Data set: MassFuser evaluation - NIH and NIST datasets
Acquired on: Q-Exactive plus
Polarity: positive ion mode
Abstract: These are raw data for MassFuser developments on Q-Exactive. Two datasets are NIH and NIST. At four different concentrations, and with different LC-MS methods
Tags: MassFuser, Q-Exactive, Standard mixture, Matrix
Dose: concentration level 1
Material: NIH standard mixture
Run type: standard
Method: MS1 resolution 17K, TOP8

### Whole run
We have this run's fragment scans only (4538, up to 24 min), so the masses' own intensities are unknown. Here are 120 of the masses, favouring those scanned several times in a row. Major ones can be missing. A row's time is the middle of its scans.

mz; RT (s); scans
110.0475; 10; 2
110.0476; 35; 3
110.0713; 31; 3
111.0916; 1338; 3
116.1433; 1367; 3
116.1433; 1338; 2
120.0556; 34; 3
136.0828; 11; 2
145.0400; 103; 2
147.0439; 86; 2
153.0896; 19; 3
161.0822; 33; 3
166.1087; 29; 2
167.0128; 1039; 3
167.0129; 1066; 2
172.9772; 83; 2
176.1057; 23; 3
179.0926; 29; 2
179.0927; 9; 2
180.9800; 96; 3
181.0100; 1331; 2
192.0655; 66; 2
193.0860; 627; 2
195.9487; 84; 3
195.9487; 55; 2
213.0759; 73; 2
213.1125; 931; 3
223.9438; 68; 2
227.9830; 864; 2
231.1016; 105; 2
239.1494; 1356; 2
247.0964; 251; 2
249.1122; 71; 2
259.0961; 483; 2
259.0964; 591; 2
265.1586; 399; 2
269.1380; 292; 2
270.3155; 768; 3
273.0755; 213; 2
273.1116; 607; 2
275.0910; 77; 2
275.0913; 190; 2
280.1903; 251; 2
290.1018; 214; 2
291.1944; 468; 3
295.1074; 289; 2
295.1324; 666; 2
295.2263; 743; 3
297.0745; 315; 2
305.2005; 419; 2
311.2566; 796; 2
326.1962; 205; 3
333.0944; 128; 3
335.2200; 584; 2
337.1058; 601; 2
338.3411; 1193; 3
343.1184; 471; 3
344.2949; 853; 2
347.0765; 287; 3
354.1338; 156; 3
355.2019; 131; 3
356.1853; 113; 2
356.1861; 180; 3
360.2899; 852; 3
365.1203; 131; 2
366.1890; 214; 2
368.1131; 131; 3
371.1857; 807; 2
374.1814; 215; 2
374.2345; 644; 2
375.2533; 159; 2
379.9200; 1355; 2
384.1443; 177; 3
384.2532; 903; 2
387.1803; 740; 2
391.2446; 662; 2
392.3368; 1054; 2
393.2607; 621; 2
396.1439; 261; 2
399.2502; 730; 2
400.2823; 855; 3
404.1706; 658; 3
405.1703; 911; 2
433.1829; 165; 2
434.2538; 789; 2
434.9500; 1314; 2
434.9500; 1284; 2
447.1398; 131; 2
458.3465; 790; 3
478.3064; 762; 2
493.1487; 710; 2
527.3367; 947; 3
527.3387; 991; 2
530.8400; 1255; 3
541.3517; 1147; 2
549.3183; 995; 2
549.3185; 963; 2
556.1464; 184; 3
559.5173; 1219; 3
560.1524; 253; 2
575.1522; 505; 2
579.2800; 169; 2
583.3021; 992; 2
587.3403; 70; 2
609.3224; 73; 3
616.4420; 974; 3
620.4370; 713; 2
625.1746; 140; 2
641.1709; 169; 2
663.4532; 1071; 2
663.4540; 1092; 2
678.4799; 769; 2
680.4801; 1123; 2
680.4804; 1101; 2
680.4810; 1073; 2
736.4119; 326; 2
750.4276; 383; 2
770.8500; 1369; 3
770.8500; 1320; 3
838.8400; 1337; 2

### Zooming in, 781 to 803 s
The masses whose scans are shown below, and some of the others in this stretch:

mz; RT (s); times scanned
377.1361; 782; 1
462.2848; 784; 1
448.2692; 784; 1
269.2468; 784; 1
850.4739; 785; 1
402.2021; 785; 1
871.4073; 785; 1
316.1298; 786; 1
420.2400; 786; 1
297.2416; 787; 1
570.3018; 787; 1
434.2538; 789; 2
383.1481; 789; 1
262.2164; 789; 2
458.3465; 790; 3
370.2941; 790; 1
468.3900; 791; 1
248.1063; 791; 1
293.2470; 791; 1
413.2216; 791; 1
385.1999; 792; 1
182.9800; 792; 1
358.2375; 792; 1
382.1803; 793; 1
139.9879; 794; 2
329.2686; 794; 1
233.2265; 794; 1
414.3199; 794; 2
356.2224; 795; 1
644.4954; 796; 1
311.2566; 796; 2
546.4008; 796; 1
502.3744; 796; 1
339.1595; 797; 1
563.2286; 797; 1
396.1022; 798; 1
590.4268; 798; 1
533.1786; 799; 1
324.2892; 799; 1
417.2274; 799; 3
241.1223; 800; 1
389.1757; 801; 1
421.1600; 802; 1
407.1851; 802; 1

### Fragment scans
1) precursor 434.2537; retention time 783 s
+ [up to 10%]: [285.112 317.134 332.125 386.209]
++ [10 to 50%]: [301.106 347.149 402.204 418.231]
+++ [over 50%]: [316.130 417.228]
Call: [M+NH4]+ of schisandrin A (C24H32O6); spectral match. COc1cc2c(c(OC)c1OC)-c1c(cc(OC)c(OC)c1OC)CC(C)C(C)C2. Compound class: Phenylpropanoids and polyketides > Tannins.
Peak assignments: 316.130 = C18H20O5+• | 347.149 = C19H23O6+ | 402.204 = C23H30O6+• | 417.228 = C24H33O6+

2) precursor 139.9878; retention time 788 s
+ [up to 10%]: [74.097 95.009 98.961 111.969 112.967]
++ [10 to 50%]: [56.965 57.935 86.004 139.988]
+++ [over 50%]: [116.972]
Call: Likely inorganic or metal-containing ion. (p = 0.80)

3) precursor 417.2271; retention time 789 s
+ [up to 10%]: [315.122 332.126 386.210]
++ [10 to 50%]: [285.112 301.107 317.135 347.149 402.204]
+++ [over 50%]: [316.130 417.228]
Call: Neutral formula C24H32O6 ([M+H]+); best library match schisandrin A, SMILES COc1cc2c(c(OC)c1OC)-c1c(cc(OC)c(OC)c1OC)CC(C)C(C)C2. Class: Tannins.
Peak assignments: 285.112 = C17H17O4+ | 301.107 = C17H17O5+ | 315.122 = C18H19O5+ | 316.130 = C18H20O5+• | 347.149 = C19H23O6+ | 402.204 = C23H30O6+• | 417.228 = precursor

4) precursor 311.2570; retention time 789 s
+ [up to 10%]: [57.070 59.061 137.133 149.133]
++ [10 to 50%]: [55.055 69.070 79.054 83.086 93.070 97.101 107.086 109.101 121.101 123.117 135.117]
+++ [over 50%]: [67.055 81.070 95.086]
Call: The ion is C19H35O3+. (p = 1.00). Class: Fatty Acyls.
Peak assignments: 55.055 = C4H7+ | 57.070 = C4H9+ | 67.055 = C5H7+ | 69.070 = C5H9+ | 79.054 = C6H7+ | 81.070 = C6H9+ | 83.086 = C6H11+ | 93.070 = C7H9+ | 95.086 = C7H11+ | 97.101 = C7H13+ | 107.086 = C8H11+ | 109.101 = C8H13+ | 121.101 = C9H13+ | 123.117 = C9H15+ | 135.117 = C10H15+ | 137.133 = C10H17+ | 149.133 = C11H17+

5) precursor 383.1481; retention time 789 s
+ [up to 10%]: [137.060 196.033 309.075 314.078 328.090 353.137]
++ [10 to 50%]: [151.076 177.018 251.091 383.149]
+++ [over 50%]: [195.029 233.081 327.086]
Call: Tentative composition C22H23O6+. (p = 0.88).
Peak assignments: 137.060 = C8H9O2+ | 151.076 = C9H11O2+ | 177.018 = C9H5O4+ | 195.029 = C9H7O5+ | 233.081 = C13H13O4+ | 251.091 = C13H15O5+ | 309.075 = C18H13O5+ | 327.086 = C18H15O6+ | 353.137 = C21H21O5+ | 383.149 = precursor

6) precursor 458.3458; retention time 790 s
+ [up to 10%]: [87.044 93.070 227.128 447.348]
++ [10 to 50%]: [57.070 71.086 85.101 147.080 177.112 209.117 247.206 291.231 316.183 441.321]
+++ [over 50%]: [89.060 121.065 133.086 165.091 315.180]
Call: Likely formula C25H44O6 ([M+NH4]+, ion C25H48NO6+). (p = 0.99). Class: Benzene and substituted derivatives.
Peak assignments: 57.070 = C4H9+ | 71.086 = C5H11+ | 85.101 = C6H13+ | 87.044 = C4H7O2+ | 93.070 = C7H9+ | 121.065 = C8H9O+ | 147.080 = C10H11O+ | 165.091 = C10H13O2+ | 209.117 = C12H17O3+ | 227.128 = C12H19O4+ | 247.206 = C17H27O+ | 315.180 = C16H27O6+ | 441.321 = C25H45O6+
Chance of each structure for C25H44O6 [M+NH4]+: 0.28 CCCCCCC(C)(C)c1ccc(OCCOCCOCCOCCOCCO)cc1 | 0.14 CCCCCCCCCc1ccc(OCCOCCOCCOCCOCCO)cc1 | 0.58 something else

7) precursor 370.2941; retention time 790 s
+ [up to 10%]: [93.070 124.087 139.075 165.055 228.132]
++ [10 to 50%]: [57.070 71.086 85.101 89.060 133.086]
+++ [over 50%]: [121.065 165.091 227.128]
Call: Likely formula C21H36O4 ([M+NH4]+, ion C21H40NO4+). (p = 0.96). Class: Phenol ethers.
Peak assignments: 57.070 = C4H9+ | 71.086 = C5H11+ | 85.101 = C6H13+ | 93.070 = C7H9+ | 121.065 = C8H9O+ | 139.075 = C8H11O2+ | 165.055 = C9H9O3+ | 165.091 = C10H13O2+ | 227.128 = C12H19O4+
Chance of each structure for C21H36O4 [M+NH4]+: 0.29 CCCCCCC(C)(C)c1ccc(OCCOCCOCCO)cc1 | 0.71 something else

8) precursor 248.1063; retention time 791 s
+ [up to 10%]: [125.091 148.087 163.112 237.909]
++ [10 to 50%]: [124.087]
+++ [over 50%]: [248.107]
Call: Fragments with one fitting formula: 124.087 C6H10N3+. Tentative formulas, best first: C9H18N3O3S+, score 0.26.

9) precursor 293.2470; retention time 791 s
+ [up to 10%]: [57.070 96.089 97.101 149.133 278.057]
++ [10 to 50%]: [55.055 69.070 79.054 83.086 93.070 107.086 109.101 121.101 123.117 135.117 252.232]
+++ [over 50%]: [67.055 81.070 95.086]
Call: Tentatively the lipid FA 18:3 methyl ester (C19H32O2, [M+H]+). (p = 0.57).
Peak assignments: 55.055 = C4H7+ | 57.070 = C4H9+ | 67.055 = C5H7+ | 69.070 = C5H9+ | 79.054 = C6H7+ | 81.070 = C6H9+ | 83.086 = C6H11+ | 93.070 = C7H9+ | 95.086 = C7H11+ | 97.101 = C7H13+ | 107.086 = C8H11+ | 109.101 = C8H13+ | 121.101 = C9H13+ | 123.117 = C9H15+ | 135.117 = C10H15+ | 149.133 = C11H17+

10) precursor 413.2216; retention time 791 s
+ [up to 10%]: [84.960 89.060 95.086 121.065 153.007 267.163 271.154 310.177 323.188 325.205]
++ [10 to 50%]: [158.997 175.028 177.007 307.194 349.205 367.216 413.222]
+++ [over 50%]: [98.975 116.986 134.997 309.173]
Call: Losses from the precursor: CH2O2 to 367.216, CH2O2 + H2O to 349.205. Fragments with one fitting formula: 121.065 C8H9O+. Tentative formulas, best first: C19H33N4O4S+, score 0.42.

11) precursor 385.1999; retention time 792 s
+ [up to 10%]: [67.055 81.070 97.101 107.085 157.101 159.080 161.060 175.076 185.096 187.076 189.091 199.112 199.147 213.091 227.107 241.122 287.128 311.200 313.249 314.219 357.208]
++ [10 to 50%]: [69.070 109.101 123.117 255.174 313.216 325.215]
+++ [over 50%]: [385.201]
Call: Tentative composition C23H29O5+. (p = 0.54).
Peak assignments: 67.055 = C5H7+ | 69.070 = C5H9+ | 81.070 = C6H9+ | 97.101 = C7H13+ | 107.085 = C8H11+ | 109.101 = C8H13+ | 123.117 = C9H15+ | 157.101 = C12H13+ | 159.080 = C11H11O+ | 161.060 = C10H9O2+ | 175.076 = C11H11O2+ | 185.096 = C13H13O+ | 187.076 = C12H11O2+ | 189.091 = C12H13O2+ | 199.112 = C14H15O+ | 213.091 = C14H13O2+ | 227.107 = C15H15O2+ | 241.122 = C16H17O2+ | 255.174 = C18H23O+ | 287.128 = C17H19O4+ | 311.200 = C21H27O2+ | 313.216 = C21H29O2+ | 357.208 = C22H29O4+ | 385.201 = precursor
Chance of each structure for C23H28O5 [M+H]+: 0.16 Isorotiorin, CCC(C)C=C(C)C=CC1=CC2=CC(=O)C3(C)OC(=O)C(C(C)=O)C3C2CO1 | 0.04 CCC(C)CC(C)C=CC1=CC2=CC3=C(C(C)=O)C(=O)OC3(C)C(O)C2=CO1 (in silico) | 0.80 something else

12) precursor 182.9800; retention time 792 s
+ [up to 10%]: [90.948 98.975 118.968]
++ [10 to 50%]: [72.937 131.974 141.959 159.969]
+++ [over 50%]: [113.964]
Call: Likely inorganic or metal-containing ion. (p = 0.80)

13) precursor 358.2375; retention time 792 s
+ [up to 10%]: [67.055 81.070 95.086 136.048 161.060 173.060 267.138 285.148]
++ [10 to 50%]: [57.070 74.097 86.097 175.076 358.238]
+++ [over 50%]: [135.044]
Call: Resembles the [M+H]+ spectrum of guineensine (CC(C)CNC(=O)C=CC=CCCCCCCC=Cc1ccc2c(c1)OCO2, m/z 384.2533); the precursor differs by -C2H2. Formula C22H31NO3, [M+H]+. Suggests C2H2 fewer. The formula is firmer than the structure.
Peak assignments: 57.070 = C4H9+ | 67.055 = C5H7+ | 74.097 = C4H12N+ | 81.070 = C6H9+ | 86.097 = C5H12N+ | 95.086 = C7H11+ | 135.044 = C8H7O2+ | 161.060 = C10H9O2+ | 173.060 = C11H9O2+ | 175.076 = C11H11O2+ | 285.148 = C18H21O3+ | 358.238 = precursor

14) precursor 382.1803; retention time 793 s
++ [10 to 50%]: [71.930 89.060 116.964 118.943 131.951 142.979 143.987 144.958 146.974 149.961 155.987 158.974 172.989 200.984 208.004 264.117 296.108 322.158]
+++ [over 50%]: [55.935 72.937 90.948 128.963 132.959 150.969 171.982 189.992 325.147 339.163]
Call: Reads as iron adduct ion (FeC16H37NO3Cl+). (p = 0.74)

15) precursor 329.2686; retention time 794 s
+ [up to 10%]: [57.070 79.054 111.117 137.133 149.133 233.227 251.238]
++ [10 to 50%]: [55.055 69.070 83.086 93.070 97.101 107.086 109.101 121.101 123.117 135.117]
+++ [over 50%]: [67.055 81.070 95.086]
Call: Likely formula C19H36O4 ([M+H]+, ion C19H37O4+). (p = 0.83). Class: Fatty Acyls.
Peak assignments: 55.055 = C4H7+ | 57.070 = C4H9+ | 67.055 = C5H7+ | 69.070 = C5H9+ | 79.054 = C6H7+ | 81.070 = C6H9+ | 83.086 = C6H11+ | 93.070 = C7H9+ | 95.086 = C7H11+ | 97.101 = C7H13+ | 107.086 = C8H11+ | 109.101 = C8H13+ | 111.117 = C8H15+ | 121.101 = C9H13+ | 123.117 = C9H15+ | 135.117 = C10H15+ | 137.133 = C10H17+ | 149.133 = C11H17+ | 233.227 = C17H29+ | 251.238 = C17H31O+

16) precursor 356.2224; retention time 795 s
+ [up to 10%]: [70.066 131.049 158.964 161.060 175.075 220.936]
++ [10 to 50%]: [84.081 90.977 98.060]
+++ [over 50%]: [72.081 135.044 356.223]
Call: The ion is C22H30NO3+. (p = 1.00). Class: Benzodioxoles.
Peak assignments: 70.066 = C4H8N+ | 72.081 = C4H10N+ | 84.081 = C5H10N+ | 98.060 = C5H8NO+ | 131.049 = C9H7O+ | 135.044 = C8H7O2+ | 161.060 = C10H9O2+ | 175.075 = C11H11O2+ | 356.223 = precursor

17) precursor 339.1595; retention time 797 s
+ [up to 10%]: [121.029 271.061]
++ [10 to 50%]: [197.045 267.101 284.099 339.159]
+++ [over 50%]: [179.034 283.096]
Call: The ion is C21H23O4+. (p = 0.99).
Peak assignments: 121.029 = C7H5O2+ | 179.034 = C9H7O4+ | 267.101 = C17H15O3+ | 283.096 = C17H15O4+ | 339.159 = precursor

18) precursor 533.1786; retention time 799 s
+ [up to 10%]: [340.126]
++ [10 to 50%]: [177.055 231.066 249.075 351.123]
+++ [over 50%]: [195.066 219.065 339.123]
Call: Likely formula C30H28O9 ([M+H]+, ion C30H29O9+). (p = 0.99).
Peak assignments: 177.055 = C10H9O3+ | 195.066 = C10H11O4+ | 219.065 = C12H11O4+ | 231.066 = C13H11O4+ | 249.075 = C13H13O5+ | 339.123 = C20H19O5+ | 351.123 = C21H19O5+
Chance of each structure for C30H28O9 [M+H]+: 0.15 CC(=O)c1c(O)c(C)c(O)c(Cc2c(O)c3c(c(C(=O)C=Cc4ccc(O)cc4)c2O)OC(C)(C)C=C3)c1O | 0.05 CC(=O)c1c(O)c(C)c(O)c(Cc2c3c(c(O)c4c2OC(c2ccc(O)cc2)CC4=O)C=CC(C)(C)O3)c1O | 0.80 something else

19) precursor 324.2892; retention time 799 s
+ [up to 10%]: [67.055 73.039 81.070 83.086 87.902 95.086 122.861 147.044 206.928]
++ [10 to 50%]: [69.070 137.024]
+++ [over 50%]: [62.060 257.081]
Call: Lipid: NAE 18:2 (C20H37NO2, [M+H]+). The chain is known only by its carbons and double bonds.
Peak assignments: 62.060 = C2H8NO+ | 67.055 = C5H7+ | 69.070 = C5H9+ | 81.070 = C6H9+ | 83.086 = C6H11+ | 95.086 = C7H11+

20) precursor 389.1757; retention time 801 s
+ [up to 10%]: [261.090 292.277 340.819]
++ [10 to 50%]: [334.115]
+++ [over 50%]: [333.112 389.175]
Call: Tentative composition C25H25O4+. This ion alone may not settle the call. (p = 0.73).
Peak assignments: 333.112 = C21H17O4+ | 389.175 = precursor

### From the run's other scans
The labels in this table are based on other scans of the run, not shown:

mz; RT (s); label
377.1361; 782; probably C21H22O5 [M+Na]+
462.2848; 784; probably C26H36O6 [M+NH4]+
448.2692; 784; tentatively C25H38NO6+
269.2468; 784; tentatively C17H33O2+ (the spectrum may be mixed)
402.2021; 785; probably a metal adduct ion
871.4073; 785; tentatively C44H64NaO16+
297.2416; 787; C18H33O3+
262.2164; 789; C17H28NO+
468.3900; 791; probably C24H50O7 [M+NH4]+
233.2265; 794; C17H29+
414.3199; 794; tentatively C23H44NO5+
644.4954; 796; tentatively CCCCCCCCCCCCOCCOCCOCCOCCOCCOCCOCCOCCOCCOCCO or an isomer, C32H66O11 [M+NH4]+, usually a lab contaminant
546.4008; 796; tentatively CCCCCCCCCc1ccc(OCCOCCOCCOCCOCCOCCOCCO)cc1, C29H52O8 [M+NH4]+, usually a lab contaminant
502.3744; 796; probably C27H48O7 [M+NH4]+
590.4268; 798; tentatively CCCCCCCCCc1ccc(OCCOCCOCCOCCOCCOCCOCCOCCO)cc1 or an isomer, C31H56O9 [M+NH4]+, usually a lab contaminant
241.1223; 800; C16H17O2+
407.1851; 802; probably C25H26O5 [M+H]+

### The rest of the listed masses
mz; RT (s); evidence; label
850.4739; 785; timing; probably [2M+NH4]+ of the molecule that gives 434.2538 (putatively schisandrin A)
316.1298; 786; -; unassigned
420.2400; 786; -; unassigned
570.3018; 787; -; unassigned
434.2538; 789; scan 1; putatively schisandrin A, C24H32O6 [M+NH4]+
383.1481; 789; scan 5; tentatively C22H23O6+
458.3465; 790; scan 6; probably C25H44O6 [M+NH4]+
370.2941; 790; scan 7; probably C21H36O4 [M+NH4]+
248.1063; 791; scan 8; unassigned
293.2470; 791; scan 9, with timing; tentatively FA 18:3 methyl ester, C19H32O2 [M+H]+, though it may just be [M+H-2H2O]+ of the molecule that gives 329.2686 (C19H36O4)
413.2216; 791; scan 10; unassigned
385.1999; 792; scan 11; tentatively C23H29O5+
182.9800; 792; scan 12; probably an inorganic or metal-containing ion
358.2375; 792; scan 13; probably C22H31NO3 [M+H]+
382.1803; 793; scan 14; probably an iron adduct ion
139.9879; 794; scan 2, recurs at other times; probably an inorganic or metal-containing ion (perhaps background, or a peak's tail)
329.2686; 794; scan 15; probably C19H36O4 [M+H]+
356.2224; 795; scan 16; C22H30NO3+
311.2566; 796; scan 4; C19H35O3+
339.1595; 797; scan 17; C21H23O4+
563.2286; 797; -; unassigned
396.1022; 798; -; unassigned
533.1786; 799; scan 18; probably C30H28O9 [M+H]+
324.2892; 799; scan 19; NAE 18:2, C20H37NO2 [M+H]+
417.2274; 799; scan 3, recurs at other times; putatively schisandrin A, C24H32O6 [M+H]+ (perhaps background, or a peak's tail)
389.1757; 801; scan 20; tentatively C25H25O4+
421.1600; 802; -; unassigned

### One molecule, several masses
- At 789 s, 2 masses probably come from one molecule, putatively schisandrin A (C24H32O6): 434.2538 [M+NH4]+ and 850.4739 [2M+NH4]+.